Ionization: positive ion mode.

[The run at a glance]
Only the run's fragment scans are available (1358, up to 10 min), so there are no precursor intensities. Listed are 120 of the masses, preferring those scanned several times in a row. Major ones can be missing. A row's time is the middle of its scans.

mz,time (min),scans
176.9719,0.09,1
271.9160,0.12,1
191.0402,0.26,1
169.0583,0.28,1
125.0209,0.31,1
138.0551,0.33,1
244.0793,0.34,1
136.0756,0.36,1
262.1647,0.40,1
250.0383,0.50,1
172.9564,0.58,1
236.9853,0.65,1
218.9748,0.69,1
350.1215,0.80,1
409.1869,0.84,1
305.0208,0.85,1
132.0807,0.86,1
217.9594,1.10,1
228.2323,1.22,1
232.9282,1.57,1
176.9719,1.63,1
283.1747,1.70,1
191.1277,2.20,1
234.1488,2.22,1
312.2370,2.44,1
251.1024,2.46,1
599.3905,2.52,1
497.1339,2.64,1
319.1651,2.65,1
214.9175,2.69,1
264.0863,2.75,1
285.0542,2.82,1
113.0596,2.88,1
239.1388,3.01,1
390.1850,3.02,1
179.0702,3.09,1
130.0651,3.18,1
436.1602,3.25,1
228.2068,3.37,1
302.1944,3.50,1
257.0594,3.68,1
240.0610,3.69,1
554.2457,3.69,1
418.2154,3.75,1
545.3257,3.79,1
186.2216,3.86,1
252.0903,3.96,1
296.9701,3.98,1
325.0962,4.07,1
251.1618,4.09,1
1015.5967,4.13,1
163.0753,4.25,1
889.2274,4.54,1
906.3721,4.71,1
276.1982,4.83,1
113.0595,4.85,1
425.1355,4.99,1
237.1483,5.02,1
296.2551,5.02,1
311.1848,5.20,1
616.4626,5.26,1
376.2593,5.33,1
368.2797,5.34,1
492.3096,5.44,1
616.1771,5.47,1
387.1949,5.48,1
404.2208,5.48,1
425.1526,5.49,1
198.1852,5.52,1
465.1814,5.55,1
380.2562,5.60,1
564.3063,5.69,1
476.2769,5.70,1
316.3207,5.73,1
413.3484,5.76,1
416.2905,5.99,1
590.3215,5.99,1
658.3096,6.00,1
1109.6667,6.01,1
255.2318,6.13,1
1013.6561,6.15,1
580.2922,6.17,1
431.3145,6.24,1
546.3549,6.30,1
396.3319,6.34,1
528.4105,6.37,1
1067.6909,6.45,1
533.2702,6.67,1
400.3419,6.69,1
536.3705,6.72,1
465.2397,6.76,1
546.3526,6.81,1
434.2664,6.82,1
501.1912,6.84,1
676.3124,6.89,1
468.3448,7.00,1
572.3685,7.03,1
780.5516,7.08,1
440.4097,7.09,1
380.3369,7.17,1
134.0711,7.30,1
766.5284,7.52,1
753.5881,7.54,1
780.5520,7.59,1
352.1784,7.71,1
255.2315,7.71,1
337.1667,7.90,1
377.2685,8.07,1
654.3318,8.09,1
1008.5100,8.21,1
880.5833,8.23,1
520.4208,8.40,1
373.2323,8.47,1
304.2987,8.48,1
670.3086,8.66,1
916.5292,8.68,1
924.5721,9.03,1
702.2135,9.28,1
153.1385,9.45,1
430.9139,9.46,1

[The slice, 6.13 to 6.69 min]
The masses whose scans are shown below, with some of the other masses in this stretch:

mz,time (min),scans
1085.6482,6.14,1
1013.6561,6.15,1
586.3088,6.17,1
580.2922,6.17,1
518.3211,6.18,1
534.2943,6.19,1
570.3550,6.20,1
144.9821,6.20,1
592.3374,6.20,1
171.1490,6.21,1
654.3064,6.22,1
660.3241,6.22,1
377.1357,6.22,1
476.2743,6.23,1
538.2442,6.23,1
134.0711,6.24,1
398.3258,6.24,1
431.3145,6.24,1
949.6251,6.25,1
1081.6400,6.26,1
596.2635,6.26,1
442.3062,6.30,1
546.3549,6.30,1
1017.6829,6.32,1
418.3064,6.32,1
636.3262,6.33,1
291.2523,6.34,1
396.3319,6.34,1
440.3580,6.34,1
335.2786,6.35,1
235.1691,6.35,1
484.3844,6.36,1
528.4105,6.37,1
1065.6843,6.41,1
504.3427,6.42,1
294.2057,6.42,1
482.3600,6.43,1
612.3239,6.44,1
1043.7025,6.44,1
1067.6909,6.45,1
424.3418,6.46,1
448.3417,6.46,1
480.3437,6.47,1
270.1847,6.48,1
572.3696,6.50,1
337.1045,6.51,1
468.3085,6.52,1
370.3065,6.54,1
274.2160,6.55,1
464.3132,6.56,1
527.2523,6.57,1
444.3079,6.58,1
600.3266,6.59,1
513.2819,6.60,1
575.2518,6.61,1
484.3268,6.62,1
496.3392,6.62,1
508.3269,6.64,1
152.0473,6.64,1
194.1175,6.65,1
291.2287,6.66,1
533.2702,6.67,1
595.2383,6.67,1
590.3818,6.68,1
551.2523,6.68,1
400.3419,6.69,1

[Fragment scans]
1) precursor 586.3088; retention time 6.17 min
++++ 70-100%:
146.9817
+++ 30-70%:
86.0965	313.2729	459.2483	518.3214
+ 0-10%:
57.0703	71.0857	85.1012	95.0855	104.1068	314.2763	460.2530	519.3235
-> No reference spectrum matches. No confident formula. By mass alone: 104.1068 C5H14NO+, 95.0855 C7H11+, 86.0965 C5H12N+, 85.1012 C6H13+, 71.0857 C5H11+, 57.0703 C4H9+.

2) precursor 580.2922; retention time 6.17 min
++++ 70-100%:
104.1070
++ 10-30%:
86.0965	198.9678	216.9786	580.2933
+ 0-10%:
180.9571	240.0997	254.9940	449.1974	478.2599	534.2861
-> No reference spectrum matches. Ranked ion formulas (unconfirmed): C28H47NNaO8S+ 0.16. By mass alone: 104.1070 C5H14NO+, 86.0965 C5H12N+. Commonly read as 104.1070 (choline), though other structures fit.

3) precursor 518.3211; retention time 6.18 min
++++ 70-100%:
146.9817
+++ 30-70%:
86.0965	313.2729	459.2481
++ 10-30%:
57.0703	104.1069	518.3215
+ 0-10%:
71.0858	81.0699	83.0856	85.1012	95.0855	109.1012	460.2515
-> [M+Na]+ of C24H50NO7P. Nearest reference: LPC 16:0; the fit is partial. Branching and the place of the chain on the backbone are not determined.
Peaks:
  518.3215: C24H50NNaO7P+ precursor
  459.2481: C21H41NaO7P+ loss of C3H9N
  313.2729: C19H37O3+
  146.9817: C2H5NaO4P+
  109.1012: C8H13+
  104.1069: C5H14NO+
  95.0855: C7H11+
  86.0965: C5H12N+
  85.1012: C6H13+
  83.0856: C6H11+
  81.0699: C6H9+
  71.0858: C5H11+
  57.0703: C4H9+

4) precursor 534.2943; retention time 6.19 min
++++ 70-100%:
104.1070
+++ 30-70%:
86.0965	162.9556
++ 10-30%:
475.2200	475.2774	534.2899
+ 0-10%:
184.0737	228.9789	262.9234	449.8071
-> Appears at about the same time as scan 3, and the two masses fit one molecule, C24H50NO7P, as [M+Na]+ there and [M+K]+ here. A weak lead: LPC 16:0, C24H50NO7P, [M+K]+. (p = 0.64).
Peaks:
  534.2899: C24H50KNO7P+ precursor
  162.9556: C2H5KO4P+
  104.1070: C5H14NO+
  86.0965: C5H12N+

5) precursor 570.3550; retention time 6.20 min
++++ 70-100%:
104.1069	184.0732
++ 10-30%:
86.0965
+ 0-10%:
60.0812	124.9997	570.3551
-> lysophosphatidylcholine; LPC 22:5; C30H52NO7P; [M+H]+.
Peaks:
  570.3551: C30H53NO7P+ precursor
  184.0732: C5H15NO4P+
  124.9997: C2H6O4P+
  104.1069: C5H14NO+
  86.0965: C5H12N+
  60.0812: C3H10N+

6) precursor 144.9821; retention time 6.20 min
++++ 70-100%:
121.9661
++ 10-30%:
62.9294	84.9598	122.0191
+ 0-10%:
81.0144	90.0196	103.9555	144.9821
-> Likely inorganic or metal-containing ion. (p = 0.80)

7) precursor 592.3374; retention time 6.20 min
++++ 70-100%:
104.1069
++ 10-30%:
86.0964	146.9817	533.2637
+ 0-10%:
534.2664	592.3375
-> Elutes with scan 5, and together they fit one molecule, C30H52NO7P, as [M+H]+ there and [M+Na]+ here. A weak lead: LPC 22:5, C30H52NO7P, [M+Na]+. (p = 0.57).
Peaks:
  592.3375: C30H52NNaO7P+ precursor
  533.2637: C27H43NaO7P+ loss of C3H9N
  146.9817: C2H5NaO4P+
  104.1069: C5H14NO+
  86.0964: C5H12N+

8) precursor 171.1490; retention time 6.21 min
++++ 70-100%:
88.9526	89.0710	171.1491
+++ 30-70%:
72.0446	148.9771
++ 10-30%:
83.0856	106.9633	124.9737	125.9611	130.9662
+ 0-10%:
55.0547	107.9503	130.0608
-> Likely formula C9H18N2O ([M+H]+, ion C9H19N2O+).

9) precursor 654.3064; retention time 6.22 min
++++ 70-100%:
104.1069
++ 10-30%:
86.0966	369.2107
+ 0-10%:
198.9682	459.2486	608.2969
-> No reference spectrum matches. No confident formula. By mass alone: 104.1069 C5H14NO+, 86.0966 C5H12N+. Commonly read as 104.1069 (choline), though other structures fit.

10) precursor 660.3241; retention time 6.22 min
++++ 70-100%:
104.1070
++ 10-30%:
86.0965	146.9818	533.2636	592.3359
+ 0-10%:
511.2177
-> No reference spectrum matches. Ranked ion formulas (unconfirmed): C26H57NNaO12P2+ 0.12. By mass alone: 104.1070 C5H14NO+, 86.0965 C5H12N+. Commonly read as 104.1070 (choline), though other structures fit.

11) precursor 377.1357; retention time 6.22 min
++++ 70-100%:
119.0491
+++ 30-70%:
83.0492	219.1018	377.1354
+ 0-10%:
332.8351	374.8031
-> Best ion formula, uncertain: C21H22NaO5+. (p = 0.59).
Peaks:
  377.1354: C21H22NaO5+ precursor
  219.1018: C13H15O3+
  119.0491: C8H7O+
  83.0492: C5H7O+

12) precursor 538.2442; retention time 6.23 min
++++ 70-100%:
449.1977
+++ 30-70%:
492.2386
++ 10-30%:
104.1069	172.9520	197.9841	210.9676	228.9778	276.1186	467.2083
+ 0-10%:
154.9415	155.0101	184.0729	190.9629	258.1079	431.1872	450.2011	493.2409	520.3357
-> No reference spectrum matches. No confident formula. Losses from the precursor: CH2O2 to 492.2386. By mass alone: 104.1069 C5H14NO+. Commonly read as 104.1069 (choline), though other structures fit.

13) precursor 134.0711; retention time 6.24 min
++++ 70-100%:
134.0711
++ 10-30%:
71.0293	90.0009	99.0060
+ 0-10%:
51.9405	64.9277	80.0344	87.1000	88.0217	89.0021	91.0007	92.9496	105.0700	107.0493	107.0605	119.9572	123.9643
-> Ion formula C7H8N3+; adduct and structure open. A better scan would help confirm this.

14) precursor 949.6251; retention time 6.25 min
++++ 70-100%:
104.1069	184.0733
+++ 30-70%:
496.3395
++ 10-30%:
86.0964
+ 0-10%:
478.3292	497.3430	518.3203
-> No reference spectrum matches. No confident formula. By mass alone: 104.1069 C5H14NO+, 86.0964 C5H12N+. Commonly read as 104.1069 (choline), though other structures fit.

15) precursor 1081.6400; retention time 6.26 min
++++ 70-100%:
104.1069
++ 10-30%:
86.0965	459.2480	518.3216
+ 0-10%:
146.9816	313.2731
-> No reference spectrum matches. No confident formula. By mass alone: 104.1069 C5H14NO+, 86.0965 C5H12N+. Commonly read as 104.1069 (choline), though other structures fit.

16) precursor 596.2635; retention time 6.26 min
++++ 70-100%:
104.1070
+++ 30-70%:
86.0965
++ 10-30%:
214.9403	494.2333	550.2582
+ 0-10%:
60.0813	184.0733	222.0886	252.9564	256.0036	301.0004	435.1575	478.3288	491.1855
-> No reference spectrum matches. No confident formula. Losses from the precursor: CH2O2 to 550.2582. By mass alone: 104.1070 C5H14NO+, 86.0965 C5H12N+, 60.0813 C3H10N+. Commonly read as 104.1070 (choline), though other structures fit.

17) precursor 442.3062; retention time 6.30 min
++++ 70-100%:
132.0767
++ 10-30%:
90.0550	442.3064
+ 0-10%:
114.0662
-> Best ion formula, uncertain: C26H40N3O3+. (p = 0.66).
Peaks:
  442.3064: C26H40N3O3+ precursor
  132.0767: C4H10N3O2+
  114.0662: C4H8N3O+
  90.0550: C3H8NO2+

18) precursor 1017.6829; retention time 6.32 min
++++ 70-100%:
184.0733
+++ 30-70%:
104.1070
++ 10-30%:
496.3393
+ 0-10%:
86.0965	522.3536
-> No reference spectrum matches. No confident formula. By mass alone: 104.1070 C5H14NO+, 86.0965 C5H12N+. Commonly read as 104.1070 (choline), though other structures fit.

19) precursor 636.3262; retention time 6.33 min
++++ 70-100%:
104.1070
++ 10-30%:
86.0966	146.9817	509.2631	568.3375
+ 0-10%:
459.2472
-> Best ion formula, uncertain: C31H52NNaO9P+. This ion alone may not settle the call. (p = 0.60).
Peaks:
  509.2631: C25H43NaO7P+
  459.2472: C21H41NaO7P+
  146.9817: C2H5NaO4P+
  104.1070: C5H14NO+
  86.0966: C5H12N+

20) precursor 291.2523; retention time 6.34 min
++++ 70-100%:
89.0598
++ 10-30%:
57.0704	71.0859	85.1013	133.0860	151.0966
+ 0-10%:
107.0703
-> [M+H]+ of C16H34O4; a weak lead is 2-[2-(2-decoxyethoxy)ethoxy]ethanol, CCCCCCCCCCOCCOCCOCCO or something close to it. (p = 0.54).
Peaks:
  151.0966: C6H15O4+
  107.0703: C4H11O3+
  85.1013: C6H13+
  71.0859: C5H11+
  57.0704: C4H9+

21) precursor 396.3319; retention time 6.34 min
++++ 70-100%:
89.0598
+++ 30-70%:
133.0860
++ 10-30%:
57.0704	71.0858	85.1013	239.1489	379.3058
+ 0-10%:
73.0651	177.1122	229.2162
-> [M+NH4]+ of C20H42O6; a weak lead is 2-[2-[2-[2-(2-decoxyethoxy)ethoxy]ethoxy]ethoxy]ethanol, CCCCCCCCCCOCCOCCOCCOCCOCCO or something close to it. (p = 0.53).
Peaks:
  379.3058: C20H43O6+ loss of NH3
  239.1489: C10H23O6+
  177.1122: C8H17O4+
  133.0860: C6H13O3+
  89.0598: C4H9O2+
  85.1013: C6H13+
  73.0651: C4H9O+
  71.0858: C5H11+
  57.0704: C4H9+

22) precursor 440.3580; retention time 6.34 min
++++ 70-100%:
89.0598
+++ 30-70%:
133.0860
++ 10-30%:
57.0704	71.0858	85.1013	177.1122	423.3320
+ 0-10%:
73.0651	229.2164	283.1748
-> [M+NH4]+ of C22H46O7; a weak lead is CCCCCCCCCCOCCOCCOCCOCCOCCOCCO or something close to it. (p = 0.64). Likely class: Organooxygen compounds.
Peaks:
  423.3320: C22H47O7+ loss of NH3
  283.1748: C12H27O7+
  229.2164: C14H29O2+
  177.1122: C8H17O4+
  133.0860: C6H13O3+
  89.0598: C4H9O2+
  85.1013: C6H13+
  73.0651: C4H9O+
  71.0858: C5H11+
  57.0704: C4H9+

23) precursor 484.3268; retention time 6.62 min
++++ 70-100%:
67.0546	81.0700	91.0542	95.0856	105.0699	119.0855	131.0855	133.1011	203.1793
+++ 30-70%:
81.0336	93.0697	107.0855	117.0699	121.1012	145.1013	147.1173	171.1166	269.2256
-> Likely formula C26H42O7 ([M+NH4]+, ion C26H46NO7+). (p = 0.87).
Peaks:
  203.1793: C15H23+
  171.1166: C13H15+
  147.1173: C11H15+
  145.1013: C11H13+
  133.1011: C10H13+
  131.0855: C10H11+
  121.1012: C9H13+
  119.0855: C9H11+
  117.0699: C9H9+
  107.0855: C8H11+
  105.0699: C8H9+
  95.0856: C7H11+
  93.0697: C7H9+
  91.0542: C7H7+
  81.0700: C6H9+
  81.0336: C5H5O+
  67.0546: C5H7+

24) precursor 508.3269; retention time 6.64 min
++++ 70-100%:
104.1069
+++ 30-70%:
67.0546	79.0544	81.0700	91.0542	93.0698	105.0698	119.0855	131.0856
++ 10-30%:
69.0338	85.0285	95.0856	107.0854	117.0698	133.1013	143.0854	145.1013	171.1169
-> Best ion formula, uncertain: C28H46NO7+. (p = 0.89).
Peaks:
  171.1169: C13H15+
  145.1013: C11H13+
  143.0854: C11H11+
  133.1013: C10H13+
  131.0856: C10H11+
  119.0855: C9H11+
  117.0698: C9H9+
  107.0854: C8H11+
  105.0698: C8H9+
  104.1069: C5H14NO+
  95.0856: C7H11+
  93.0698: C7H9+
  91.0542: C7H7+
  85.0285: C4H5O2+
  81.0700: C6H9+
  79.0544: C6H7+
  69.0338: C4H5O+
  67.0546: C5H7+

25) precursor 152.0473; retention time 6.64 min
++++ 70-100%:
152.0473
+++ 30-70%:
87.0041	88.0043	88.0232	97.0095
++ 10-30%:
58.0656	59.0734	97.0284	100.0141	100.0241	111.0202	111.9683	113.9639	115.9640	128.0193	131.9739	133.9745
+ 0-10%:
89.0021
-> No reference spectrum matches. No confident formula. By mass alone: 97.0284 C5H5O2+, 58.0656 C3H8N+.

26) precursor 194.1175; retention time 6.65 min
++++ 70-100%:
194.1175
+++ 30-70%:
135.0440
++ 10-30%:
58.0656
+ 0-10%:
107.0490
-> Tentatively (4-carboxyphenyl)methyl-trimethylazanium, C[N+](C)(C)Cc1ccc(C(=O)O)cc1 (C11H16NO2, [M]+). (p = 0.58).
Ranked candidates for C11H16NO2 [M]+:
  (4-carboxyphenyl)methyl-trimethylazanium, C[N+](C)(C)Cc1ccc(C(=O)O)cc1: 0.58
  (3-carboxyphenyl)methyl-trimethylazanium, C[N+](C)(C)Cc1cccc(C(=O)O)c1: 0.06
  other: 0.36
Peaks:
  194.1175: C11H16NO2+ precursor
  135.0440: C8H7O2+ loss of C3H9N
  107.0490: C7H7O+ loss of C4H9NO
  58.0656: C3H8N+

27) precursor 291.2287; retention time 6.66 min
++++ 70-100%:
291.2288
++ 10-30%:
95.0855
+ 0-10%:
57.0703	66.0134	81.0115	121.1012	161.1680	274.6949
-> Best ion formula, uncertain: C17H32NaO2+. This ion alone may not settle the call. (p = 0.88).
Peaks:
  291.2288: C17H32NaO2+ precursor
  121.1012: C9H13+
  95.0855: C7H11+
  57.0703: C4H9+

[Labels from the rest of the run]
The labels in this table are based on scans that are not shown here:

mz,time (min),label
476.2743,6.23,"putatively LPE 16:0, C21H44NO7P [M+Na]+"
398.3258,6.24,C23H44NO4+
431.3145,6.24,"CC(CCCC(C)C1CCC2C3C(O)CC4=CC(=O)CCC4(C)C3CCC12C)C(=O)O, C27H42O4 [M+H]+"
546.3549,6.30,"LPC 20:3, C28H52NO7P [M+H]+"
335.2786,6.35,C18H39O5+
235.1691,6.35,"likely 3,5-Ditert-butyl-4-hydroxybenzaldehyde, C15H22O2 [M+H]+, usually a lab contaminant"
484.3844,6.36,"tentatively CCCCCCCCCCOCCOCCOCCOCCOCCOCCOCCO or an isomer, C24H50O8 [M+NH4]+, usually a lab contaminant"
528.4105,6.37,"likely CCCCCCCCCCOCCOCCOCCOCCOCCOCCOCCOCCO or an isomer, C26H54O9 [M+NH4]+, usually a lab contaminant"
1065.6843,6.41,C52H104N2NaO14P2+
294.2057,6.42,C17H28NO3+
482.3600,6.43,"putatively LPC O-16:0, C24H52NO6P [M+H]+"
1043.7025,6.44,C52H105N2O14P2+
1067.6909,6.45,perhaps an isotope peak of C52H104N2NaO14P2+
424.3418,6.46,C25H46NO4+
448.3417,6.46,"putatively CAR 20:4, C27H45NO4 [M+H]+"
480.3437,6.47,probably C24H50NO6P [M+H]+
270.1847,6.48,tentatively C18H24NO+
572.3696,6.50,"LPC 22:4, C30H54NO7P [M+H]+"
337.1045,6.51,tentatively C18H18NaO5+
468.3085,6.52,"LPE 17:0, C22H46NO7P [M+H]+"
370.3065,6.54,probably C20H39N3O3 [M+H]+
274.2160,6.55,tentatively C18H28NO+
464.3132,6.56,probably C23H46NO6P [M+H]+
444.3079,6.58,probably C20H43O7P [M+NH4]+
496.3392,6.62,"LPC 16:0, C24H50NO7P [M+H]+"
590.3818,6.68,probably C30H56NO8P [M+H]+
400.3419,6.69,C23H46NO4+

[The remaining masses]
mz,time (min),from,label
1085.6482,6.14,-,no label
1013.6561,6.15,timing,probably [2M+Na]+ of the molecule that gives 518.3211 (tentatively LPC 16:0 or an isomer)
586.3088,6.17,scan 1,no label
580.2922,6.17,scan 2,no label
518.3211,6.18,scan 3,"tentatively LPC 16:0 or an isomer, C24H50NO7P [M+Na]+"
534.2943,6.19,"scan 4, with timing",probably [M+K]+ of the molecule that gives 518.3211 (tentatively LPC 16:0 or an isomer)
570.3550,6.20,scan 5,"LPC 22:5, C30H52NO7P [M+H]+"
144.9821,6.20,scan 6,probably an inorganic or metal-containing ion
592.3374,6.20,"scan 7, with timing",probably [M+Na]+ of the molecule that gives 570.3550 (LPC 22:5)
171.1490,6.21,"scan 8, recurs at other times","probably C9H18N2O [M+H]+ (perhaps background, or a peak's tail)"
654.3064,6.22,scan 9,no label
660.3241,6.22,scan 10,no label
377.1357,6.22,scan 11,tentatively C21H22NaO5+
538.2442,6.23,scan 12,no label
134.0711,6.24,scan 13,probably C7H8N3+
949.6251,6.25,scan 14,no label
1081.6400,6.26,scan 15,no label
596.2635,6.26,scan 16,no label
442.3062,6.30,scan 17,tentatively C26H40N3O3+
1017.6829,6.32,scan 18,no label
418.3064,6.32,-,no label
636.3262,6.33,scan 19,tentatively C31H52NNaO9P+
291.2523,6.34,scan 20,"tentatively 2-[2-(2-decoxyethoxy)ethoxy]ethanol or an isomer, C16H34O4 [M+H]+, usually a lab contaminant"
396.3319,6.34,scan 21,"tentatively 2-[2-[2-[2-(2-decoxyethoxy)ethoxy]ethoxy]ethoxy]ethanol or an isomer, C20H42O6 [M+NH4]+, usually a lab contaminant"
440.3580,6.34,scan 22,"tentatively CCCCCCCCCCOCCOCCOCCOCCOCCOCCO or an isomer, C22H46O7 [M+NH4]+, usually a lab contaminant"
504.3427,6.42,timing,probably [M+Na]+ of the molecule that gives 482.3600 (putatively LPC O-16:0)
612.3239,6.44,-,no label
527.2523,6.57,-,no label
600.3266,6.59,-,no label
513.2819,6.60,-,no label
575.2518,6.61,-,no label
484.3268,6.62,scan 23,probably C26H42O7 [M+NH4]+
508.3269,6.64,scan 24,tentatively C28H46NO7+
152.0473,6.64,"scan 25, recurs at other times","no label (perhaps background, or a peak's tail)"
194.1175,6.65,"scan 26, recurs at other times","tentatively (4-carboxyphenyl)methyl-trimethylazanium, C11H16NO2 [M]+, usually a lab contaminant (perhaps background, or a peak's tail)"
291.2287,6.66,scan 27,tentatively C17H32NaO2+
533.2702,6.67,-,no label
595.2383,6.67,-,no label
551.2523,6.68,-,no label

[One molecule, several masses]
- At 6.18 min, 3 masses probably come from one molecule, tentatively LPC 16:0 or an isomer (C24H50NO7P): 518.3211 [M+Na]+, 534.2943 [M+K]+ and 1013.6561 [2M+Na]+.
- At 6.20 min, 2 masses probably come from one molecule, LPC 22:5 (C30H52NO7P): 570.3550 [M+H]+ and 592.3374 [M+Na]+.
- At 6.43 min, 2 masses probably come from one molecule, putatively LPC O-16:0 (C24H52NO6P): 482.3600 [M+H]+ and 504.3427 [M+Na]+.